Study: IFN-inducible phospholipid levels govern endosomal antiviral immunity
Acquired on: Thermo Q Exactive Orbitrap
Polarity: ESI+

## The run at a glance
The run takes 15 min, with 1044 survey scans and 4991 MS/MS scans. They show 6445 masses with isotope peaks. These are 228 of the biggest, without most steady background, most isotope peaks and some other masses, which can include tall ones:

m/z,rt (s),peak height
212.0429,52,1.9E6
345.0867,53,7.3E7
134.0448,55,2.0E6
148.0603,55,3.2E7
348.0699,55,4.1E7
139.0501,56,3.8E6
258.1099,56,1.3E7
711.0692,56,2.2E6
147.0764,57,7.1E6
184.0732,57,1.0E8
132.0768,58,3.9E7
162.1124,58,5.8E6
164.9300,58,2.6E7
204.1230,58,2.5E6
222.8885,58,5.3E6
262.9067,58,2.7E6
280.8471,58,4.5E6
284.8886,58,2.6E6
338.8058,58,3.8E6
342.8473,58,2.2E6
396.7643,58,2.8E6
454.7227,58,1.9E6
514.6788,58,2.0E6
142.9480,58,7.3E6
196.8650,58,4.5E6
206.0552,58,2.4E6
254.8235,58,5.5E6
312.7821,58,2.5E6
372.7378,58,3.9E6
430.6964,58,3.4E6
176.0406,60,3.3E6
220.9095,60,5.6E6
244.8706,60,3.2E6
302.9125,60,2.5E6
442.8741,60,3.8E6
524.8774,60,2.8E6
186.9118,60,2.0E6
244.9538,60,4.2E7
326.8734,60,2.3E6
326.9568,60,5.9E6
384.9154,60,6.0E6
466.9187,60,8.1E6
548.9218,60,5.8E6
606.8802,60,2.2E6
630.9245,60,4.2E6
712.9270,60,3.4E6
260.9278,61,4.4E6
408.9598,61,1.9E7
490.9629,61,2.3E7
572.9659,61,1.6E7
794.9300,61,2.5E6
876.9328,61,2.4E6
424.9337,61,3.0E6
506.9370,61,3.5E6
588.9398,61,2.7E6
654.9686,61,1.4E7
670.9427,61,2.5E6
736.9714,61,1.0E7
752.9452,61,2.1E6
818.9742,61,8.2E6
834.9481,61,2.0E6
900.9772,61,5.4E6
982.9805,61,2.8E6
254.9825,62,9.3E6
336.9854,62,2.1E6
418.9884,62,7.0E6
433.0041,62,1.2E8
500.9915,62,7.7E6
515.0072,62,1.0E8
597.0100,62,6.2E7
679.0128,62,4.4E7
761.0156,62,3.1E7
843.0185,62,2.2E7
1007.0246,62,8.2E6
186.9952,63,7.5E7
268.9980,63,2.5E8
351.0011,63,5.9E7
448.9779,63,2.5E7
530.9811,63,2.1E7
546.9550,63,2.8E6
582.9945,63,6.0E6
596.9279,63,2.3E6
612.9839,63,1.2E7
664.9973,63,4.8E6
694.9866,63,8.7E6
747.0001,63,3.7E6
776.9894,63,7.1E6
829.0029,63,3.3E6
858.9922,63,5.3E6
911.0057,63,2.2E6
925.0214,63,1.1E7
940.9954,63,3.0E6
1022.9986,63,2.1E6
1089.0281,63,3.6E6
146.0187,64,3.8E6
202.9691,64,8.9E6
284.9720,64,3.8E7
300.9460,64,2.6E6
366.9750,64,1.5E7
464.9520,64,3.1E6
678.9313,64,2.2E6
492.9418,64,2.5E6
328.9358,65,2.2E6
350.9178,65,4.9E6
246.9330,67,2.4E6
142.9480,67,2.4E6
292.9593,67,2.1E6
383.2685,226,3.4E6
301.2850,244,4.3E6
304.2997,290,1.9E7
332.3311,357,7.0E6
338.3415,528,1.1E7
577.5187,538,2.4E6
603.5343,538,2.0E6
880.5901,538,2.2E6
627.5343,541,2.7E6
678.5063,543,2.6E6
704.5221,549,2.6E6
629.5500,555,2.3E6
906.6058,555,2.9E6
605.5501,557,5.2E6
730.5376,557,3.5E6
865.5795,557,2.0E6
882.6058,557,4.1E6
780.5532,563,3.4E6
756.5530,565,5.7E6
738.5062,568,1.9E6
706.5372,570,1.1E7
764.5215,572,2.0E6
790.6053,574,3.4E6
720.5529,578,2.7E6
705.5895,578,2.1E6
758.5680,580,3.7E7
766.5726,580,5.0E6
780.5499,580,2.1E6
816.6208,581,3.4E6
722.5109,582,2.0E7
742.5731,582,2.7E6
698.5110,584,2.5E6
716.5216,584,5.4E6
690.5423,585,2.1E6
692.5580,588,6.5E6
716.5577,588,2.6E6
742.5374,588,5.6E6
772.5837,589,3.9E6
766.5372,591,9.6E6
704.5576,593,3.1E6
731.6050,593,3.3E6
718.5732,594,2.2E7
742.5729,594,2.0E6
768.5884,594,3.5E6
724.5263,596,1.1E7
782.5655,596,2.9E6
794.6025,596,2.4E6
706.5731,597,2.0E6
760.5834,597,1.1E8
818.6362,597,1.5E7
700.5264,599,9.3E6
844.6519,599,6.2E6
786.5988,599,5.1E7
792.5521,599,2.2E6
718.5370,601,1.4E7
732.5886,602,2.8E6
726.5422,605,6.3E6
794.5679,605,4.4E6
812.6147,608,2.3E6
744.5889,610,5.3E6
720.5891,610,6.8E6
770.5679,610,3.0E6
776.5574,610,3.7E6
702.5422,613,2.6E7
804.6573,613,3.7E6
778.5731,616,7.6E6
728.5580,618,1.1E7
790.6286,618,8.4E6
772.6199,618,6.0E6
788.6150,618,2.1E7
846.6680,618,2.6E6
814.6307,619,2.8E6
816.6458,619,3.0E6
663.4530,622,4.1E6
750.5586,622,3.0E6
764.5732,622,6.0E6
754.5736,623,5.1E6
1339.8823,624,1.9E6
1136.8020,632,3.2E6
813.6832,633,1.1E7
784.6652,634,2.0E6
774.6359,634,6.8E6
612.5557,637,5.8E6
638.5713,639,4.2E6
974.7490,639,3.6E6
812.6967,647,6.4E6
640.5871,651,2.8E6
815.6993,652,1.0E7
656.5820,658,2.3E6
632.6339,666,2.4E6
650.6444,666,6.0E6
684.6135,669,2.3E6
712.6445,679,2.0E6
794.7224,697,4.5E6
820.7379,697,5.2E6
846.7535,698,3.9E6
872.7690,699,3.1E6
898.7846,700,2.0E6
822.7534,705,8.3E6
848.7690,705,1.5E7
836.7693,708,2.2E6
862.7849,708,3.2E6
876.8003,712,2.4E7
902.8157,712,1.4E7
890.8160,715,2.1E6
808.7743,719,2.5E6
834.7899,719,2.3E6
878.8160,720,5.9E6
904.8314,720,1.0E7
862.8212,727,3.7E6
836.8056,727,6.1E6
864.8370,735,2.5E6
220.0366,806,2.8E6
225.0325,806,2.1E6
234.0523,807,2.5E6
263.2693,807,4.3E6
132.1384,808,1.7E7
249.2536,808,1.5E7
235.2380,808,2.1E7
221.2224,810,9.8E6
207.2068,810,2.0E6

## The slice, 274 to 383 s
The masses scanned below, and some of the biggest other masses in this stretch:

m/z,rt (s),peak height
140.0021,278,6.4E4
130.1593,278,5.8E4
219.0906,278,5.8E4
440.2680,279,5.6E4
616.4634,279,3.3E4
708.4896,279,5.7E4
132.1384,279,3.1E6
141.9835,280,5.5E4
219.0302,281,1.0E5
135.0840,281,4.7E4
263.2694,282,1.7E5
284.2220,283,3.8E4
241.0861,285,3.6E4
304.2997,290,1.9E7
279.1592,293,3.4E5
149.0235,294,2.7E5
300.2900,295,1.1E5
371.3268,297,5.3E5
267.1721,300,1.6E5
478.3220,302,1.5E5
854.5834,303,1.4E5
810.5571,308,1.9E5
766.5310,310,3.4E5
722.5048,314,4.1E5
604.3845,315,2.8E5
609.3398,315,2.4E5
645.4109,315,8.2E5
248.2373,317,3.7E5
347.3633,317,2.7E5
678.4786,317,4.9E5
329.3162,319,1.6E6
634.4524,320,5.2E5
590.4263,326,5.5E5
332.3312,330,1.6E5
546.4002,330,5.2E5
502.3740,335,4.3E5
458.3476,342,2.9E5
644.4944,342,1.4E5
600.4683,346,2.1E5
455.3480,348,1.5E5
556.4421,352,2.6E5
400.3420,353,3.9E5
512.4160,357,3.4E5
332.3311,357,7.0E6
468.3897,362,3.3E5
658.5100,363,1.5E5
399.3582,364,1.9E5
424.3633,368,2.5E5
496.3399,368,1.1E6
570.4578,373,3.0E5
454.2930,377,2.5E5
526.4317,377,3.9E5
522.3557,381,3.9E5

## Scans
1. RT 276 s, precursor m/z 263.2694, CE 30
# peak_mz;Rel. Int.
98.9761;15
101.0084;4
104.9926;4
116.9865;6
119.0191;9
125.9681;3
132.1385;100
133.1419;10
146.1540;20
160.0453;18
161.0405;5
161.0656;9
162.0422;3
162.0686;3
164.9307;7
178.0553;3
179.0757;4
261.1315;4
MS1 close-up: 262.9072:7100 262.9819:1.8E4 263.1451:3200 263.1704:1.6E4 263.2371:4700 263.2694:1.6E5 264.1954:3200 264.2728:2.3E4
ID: Tentative composition C14H35N2O2+. Another ion of the same compound would help confirm this. (p = 0.85).
Peak formulas, by exact mass: 146.1540: C8H20NO+; 132.1385: C7H18NO+

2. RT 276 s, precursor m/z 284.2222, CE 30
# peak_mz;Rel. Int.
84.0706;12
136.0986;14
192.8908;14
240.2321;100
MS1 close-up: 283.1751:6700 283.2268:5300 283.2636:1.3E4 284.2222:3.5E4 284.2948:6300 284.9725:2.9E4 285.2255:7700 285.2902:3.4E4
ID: Tentative composition C16H30NO3+. The spectrum may be mixed.

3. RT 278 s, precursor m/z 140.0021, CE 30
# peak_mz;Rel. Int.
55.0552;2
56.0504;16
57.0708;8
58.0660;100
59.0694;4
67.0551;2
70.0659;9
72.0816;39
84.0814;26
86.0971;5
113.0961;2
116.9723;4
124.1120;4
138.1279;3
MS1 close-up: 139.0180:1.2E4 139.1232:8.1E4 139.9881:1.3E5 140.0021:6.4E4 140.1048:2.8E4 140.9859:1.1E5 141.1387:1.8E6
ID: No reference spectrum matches. No confident formula. The spectrum may be mixed.

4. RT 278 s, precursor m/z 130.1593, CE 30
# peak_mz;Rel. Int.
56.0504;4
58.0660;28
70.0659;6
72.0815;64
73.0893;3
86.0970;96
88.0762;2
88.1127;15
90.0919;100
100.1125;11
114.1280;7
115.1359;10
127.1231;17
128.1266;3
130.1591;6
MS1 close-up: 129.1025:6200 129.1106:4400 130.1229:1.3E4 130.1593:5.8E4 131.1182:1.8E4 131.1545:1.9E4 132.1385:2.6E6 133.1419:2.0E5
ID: Ion formula C8H20N+; adduct and structure open. (p = 0.95). Likely class: Organonitrogen compounds.
Peak formulas, by exact mass: 130.1591: C8H20N+ (precursor); 114.1280: C7H16N+ (loss of CH4); 100.1125: C6H14N+ (loss of C2H6); 88.1127: C5H14N+ (loss of C3H6); 86.0970: C5H12N+ (loss of C3H8); 72.0815: C4H10N+ (loss of C4H10); 58.0660: C3H8N+ (loss of C5H12)
Ranked candidates for C8H20N [M]+: diethyl-methyl-propylazanium, CCC[N+](C)(CC)CC: 6%; Tetraethylammonium, CC[N+](CC)(CC)CC: 4%; none of these: 90%

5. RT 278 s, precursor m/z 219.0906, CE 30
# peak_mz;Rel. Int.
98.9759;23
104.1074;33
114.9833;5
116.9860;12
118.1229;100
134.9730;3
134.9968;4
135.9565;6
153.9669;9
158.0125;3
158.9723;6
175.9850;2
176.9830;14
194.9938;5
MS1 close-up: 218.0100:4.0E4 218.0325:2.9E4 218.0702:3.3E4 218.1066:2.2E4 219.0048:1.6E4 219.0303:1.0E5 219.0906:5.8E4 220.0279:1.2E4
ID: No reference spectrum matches. No confident formula. Low-mass fragments fit 118.1229 C6H16NO+, 104.1074 C5H14NO+. The spectrum may be mixed.

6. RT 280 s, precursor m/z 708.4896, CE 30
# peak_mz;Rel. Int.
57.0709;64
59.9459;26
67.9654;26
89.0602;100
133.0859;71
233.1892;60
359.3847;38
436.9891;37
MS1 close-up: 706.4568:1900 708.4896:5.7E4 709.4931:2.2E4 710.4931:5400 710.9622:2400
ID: Tentative composition C36H70NO12+. (p = 0.51).
Peak formulas, by exact mass: 133.0859: C6H13O3+; 89.0602: C4H9O2+; 57.0709: C4H9+
Ranked candidates for C36H66O12 [M+NH4]+: Octoxynol-11, CC(C)(C)CC(C)(C)c1ccc(OCCOCCOCCOCCOCCOCCOCCOCCOCCOCCOCCO)cc1: 20%; none of these: 80%

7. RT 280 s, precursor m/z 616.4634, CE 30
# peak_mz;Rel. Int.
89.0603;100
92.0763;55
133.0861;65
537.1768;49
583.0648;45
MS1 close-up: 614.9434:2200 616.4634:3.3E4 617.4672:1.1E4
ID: Ion C30H66NO11+, likely [M+NH4]+ of C30H62O11; structure open. (p = 0.81).
Peak formulas, by exact mass: 133.0861: C6H13O3+; 89.0603: C4H9O2+
Ranked candidates for C30H62O11 [M+NH4]+: CCCCCCCCCCOCCOCCOCCOCCOCCOCCOCCOCCOCCOCCO: 43%; CCCCCCOCCOCCOCCOCCOCCOCCOCCOCCOCCOCCOCCCC: 5%; CCCCCCCCCCCCOOCCOCCOCCOCCOCCOCCOCCOCCOCCO: 5%; none of these: 47%

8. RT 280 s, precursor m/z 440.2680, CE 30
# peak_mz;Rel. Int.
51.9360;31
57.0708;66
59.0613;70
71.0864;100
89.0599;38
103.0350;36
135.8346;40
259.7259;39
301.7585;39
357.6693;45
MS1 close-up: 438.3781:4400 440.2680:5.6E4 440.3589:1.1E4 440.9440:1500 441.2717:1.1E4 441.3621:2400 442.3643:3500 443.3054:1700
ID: Ion formula C20H42NO7S+; adduct and structure open. A better scan would help confirm this. Some main peaks are unassigned, so the spectrum may be mixed.

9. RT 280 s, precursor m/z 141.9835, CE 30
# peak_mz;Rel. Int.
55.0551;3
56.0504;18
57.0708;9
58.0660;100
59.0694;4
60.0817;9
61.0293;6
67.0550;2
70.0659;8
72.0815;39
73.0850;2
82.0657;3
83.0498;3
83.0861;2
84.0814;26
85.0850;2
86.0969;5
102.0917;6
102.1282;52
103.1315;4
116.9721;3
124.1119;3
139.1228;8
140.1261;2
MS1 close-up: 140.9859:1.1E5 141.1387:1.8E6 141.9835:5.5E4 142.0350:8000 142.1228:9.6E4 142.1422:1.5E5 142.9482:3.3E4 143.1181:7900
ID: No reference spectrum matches. No confident formula. The spectrum may be mixed.

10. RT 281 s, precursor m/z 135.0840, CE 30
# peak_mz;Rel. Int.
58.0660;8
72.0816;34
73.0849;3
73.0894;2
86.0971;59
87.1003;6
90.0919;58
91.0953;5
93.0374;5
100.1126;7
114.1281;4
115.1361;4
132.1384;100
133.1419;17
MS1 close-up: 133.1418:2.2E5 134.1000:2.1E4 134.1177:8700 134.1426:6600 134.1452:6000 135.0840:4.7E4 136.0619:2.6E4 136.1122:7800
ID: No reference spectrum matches. No confident formula. Low-mass fragments fit 72.0816 C4H10N+.

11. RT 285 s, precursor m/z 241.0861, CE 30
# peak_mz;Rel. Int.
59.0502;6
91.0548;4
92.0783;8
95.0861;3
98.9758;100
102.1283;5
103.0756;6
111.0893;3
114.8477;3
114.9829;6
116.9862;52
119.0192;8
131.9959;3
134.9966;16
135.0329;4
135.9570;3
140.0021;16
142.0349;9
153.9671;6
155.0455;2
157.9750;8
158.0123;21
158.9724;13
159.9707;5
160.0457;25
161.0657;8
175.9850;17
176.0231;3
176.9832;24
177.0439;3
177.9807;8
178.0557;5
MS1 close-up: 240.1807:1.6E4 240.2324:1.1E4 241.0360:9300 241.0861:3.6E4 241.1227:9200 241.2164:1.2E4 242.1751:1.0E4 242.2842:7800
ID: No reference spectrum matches. No confident formula. Low-mass fragments fit 103.0756 C5H11O2+, 102.1283 C6H16N+. The spectrum may be mixed.

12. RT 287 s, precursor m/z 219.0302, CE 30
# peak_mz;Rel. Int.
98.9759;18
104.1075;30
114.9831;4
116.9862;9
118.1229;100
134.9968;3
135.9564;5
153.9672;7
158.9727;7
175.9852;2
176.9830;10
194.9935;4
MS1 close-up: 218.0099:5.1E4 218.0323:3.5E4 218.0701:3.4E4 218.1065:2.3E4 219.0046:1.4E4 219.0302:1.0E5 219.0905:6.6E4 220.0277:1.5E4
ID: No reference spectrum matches. No confident formula. The spectrum may be mixed.

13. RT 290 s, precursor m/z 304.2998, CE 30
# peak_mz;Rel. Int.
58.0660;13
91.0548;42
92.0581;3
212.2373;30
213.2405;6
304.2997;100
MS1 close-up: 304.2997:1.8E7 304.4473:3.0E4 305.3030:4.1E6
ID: Benzododecinium, CCCCCCCCCCCC[N+](C)(C)Cc1ccccc1 or a close isomer (C21H38N, [M]+). (p = 0.96). Likely class: Benzene and substituted derivatives.
Peak formulas, by exact mass: 304.2997: C21H38N+ (precursor); 212.2373: C14H30N+ (loss of C7H8); 91.0548: C7H7+; 58.0660: C3H8N+

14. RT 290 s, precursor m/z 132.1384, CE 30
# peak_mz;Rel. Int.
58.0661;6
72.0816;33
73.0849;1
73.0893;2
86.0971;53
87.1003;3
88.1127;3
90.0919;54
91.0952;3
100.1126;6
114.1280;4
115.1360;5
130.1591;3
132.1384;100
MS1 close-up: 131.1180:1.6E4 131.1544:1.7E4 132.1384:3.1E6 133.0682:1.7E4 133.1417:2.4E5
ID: Ion formula C7H18NO+; adduct and structure open. (p = 1.00). Likely class: Organonitrogen compounds.
Peak formulas, by exact mass: 132.1384: C7H18NO+ (precursor); 114.1280: C7H16N+ (loss of H2O); 100.1126: C6H14N+ (loss of CH4O); 90.0919: C4H12NO+ (loss of C3H6); 88.1127: C5H14N+ (loss of C2H4O); 86.0971: C5H12N+ (loss of C2H6O); 72.0816: C4H10N+ (loss of C3H8O); 58.0661: C3H8N+ (loss of C4H10O)

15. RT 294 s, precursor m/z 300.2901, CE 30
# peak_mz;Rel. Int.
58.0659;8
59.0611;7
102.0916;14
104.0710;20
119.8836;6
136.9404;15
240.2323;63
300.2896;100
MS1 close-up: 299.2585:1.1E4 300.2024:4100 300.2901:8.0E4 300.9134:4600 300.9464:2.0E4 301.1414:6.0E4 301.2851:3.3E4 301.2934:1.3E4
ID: Ion formula C18H38NO2+; adduct and structure open. (p = 0.98).
Peak formulas, by exact mass: 300.2896: C18H38NO2+ (precursor); 240.2323: C15H30NO+ (loss of C3H8O); 104.0710: C4H10NO2+; 102.0916: C5H12NO+; 58.0659: C3H8N+

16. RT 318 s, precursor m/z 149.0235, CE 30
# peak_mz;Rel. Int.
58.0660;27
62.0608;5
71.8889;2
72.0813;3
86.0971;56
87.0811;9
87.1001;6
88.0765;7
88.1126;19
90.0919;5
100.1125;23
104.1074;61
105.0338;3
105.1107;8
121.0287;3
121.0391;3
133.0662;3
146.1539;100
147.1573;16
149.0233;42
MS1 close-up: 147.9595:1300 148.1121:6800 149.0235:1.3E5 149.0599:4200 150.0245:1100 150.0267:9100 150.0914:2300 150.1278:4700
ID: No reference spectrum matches. No confident formula.

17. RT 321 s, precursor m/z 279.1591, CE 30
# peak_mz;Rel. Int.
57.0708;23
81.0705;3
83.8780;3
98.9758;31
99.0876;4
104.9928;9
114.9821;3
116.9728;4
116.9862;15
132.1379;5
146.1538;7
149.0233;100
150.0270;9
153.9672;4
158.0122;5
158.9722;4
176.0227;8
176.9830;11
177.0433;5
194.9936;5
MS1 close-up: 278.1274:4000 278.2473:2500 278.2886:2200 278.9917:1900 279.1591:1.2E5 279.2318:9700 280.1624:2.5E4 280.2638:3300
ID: Tentatively MEHP, CCCCC(CC)COC(=O)c1ccccc1C(=O)O (C16H22O4, [M+H]+). (p = 0.53). Likely class: Benzene and substituted derivatives.
Peak formulas, by exact mass: 149.0233: C8H5O3+; 57.0708: C4H9+
Ranked candidates for C16H22O4 [M+H]+: MEHP, CCCCC(CC)COC(=O)c1ccccc1C(=O)O: 53%; Dibutyl phthalate, CCCCOC(=O)c1ccccc1C(=O)OCCCC: 8%; Octyl hydrogen phthalate, CCCCCCCCOC(=O)c1ccccc1C(=O)O: 6%; Diisobutyl phthalate, CC(C)COC(=O)c1ccccc1C(=O)OCC(C)C: 4%; none of these: 29%

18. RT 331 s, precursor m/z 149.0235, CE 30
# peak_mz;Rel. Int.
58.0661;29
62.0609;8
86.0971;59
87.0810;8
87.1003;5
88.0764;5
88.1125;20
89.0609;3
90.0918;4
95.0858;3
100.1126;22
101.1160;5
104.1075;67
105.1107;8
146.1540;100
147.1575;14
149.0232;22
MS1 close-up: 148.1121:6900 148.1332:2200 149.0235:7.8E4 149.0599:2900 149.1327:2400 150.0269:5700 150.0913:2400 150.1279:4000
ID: Appears at about the same time as scan 17, which has this ion among its fragments, so it may be a piece formed before the scan. Going by this scan only: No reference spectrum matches. No confident formula.

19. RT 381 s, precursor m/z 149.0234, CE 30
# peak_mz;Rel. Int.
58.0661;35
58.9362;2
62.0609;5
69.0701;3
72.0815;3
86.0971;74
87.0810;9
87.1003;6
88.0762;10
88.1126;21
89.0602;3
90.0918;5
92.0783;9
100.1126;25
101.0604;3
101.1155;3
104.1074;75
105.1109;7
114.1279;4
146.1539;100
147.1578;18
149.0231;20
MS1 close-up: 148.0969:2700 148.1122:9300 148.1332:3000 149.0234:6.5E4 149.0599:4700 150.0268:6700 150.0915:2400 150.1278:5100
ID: This mass peaks at the same time as that of scan 17, which has this ion among its fragments, so it may be a piece broken off in the ion source. Going by this scan only: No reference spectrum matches. No confident formula.

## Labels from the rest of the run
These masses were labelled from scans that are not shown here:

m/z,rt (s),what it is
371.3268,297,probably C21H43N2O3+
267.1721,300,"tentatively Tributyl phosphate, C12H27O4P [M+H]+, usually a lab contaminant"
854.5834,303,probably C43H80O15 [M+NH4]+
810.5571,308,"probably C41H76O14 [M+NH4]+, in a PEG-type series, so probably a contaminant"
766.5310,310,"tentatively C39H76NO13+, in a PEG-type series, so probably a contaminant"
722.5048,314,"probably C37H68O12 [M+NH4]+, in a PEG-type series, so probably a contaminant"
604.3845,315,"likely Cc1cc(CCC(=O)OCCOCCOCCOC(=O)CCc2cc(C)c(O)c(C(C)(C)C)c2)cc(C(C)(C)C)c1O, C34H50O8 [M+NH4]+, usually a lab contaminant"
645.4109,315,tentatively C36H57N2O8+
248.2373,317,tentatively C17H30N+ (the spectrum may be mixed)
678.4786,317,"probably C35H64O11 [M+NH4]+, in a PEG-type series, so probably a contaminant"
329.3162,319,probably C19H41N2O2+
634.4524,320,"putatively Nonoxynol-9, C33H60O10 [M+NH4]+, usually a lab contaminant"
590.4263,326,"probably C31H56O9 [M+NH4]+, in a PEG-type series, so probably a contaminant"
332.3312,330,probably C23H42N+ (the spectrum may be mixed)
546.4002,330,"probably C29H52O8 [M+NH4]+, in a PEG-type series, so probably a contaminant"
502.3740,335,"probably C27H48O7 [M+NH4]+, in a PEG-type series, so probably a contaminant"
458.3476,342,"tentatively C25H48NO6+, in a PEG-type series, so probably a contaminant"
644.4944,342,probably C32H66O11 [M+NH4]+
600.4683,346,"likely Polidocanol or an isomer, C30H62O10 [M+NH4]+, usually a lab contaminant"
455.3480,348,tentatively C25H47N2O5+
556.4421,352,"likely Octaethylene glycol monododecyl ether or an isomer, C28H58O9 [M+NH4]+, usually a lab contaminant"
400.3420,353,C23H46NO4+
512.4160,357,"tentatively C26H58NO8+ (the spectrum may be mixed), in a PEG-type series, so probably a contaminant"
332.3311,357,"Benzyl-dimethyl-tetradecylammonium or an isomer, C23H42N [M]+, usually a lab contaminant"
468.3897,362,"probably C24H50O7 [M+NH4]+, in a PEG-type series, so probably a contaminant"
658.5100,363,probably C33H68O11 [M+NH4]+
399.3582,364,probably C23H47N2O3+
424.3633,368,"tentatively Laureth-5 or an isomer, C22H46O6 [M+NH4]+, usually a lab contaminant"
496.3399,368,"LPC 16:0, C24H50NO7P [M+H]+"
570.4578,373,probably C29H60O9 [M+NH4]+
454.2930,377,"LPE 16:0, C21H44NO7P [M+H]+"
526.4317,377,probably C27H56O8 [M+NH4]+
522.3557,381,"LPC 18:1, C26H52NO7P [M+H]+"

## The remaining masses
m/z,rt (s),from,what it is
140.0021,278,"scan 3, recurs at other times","not assigned (perhaps background, or a peak's tail)"
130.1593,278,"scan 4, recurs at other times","C8H20N+ (perhaps background, or a peak's tail)"
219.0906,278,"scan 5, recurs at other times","not assigned (perhaps background, or a peak's tail)"
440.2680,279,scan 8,probably C20H42NO7S+ (the spectrum may be mixed)
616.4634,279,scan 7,probably C30H62O11 [M+NH4]+
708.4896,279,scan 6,tentatively C36H70NO12+
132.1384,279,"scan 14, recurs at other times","C7H18NO+ (perhaps background, or a peak's tail)"
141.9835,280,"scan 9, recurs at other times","not assigned (perhaps background, or a peak's tail)"
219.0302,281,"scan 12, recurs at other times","not assigned (perhaps background, or a peak's tail)"
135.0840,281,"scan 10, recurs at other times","not assigned (perhaps background, or a peak's tail)"
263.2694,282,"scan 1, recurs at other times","tentatively C14H35N2O2+ (perhaps background, or a peak's tail)"
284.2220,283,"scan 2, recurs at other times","tentatively C16H30NO3+ (the spectrum may be mixed) (perhaps background, or a peak's tail)"
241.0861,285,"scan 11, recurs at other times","not assigned (perhaps background, or a peak's tail)"
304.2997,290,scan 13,"Benzododecinium or an isomer, C21H38N [M]+, usually a lab contaminant"
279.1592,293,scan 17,"tentatively MEHP, C16H22O4 [M+H]+, usually a lab contaminant"
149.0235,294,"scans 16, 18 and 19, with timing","probably an in-source fragment of the molecule that gives 279.1592 (tentatively MEHP), usually a lab contaminant"
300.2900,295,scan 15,C18H38NO2+
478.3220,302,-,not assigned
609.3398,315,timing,"probably [M+Na]+ of the molecule that gives 604.3845 (C34H50O8), usually a lab contaminant"
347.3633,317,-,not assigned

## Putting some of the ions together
- At 293 s, 2 masses probably come from one molecule, tentatively MEHP (C16H22O4), usually a lab contaminant: 279.1592 [M+H]+ and 149.0235 fragment.
- At 315 s, 2 masses probably come from one molecule, likely Cc1cc(CCC(=O)OCCOCCOCCOC(=O)CCc2cc(C)c(O)c(C(C)(C)C)c2)cc(C(C)(C)C)c1O (C34H50O8), usually a lab contaminant: 604.3845 [M+NH4]+ and 609.3398 [M+Na]+.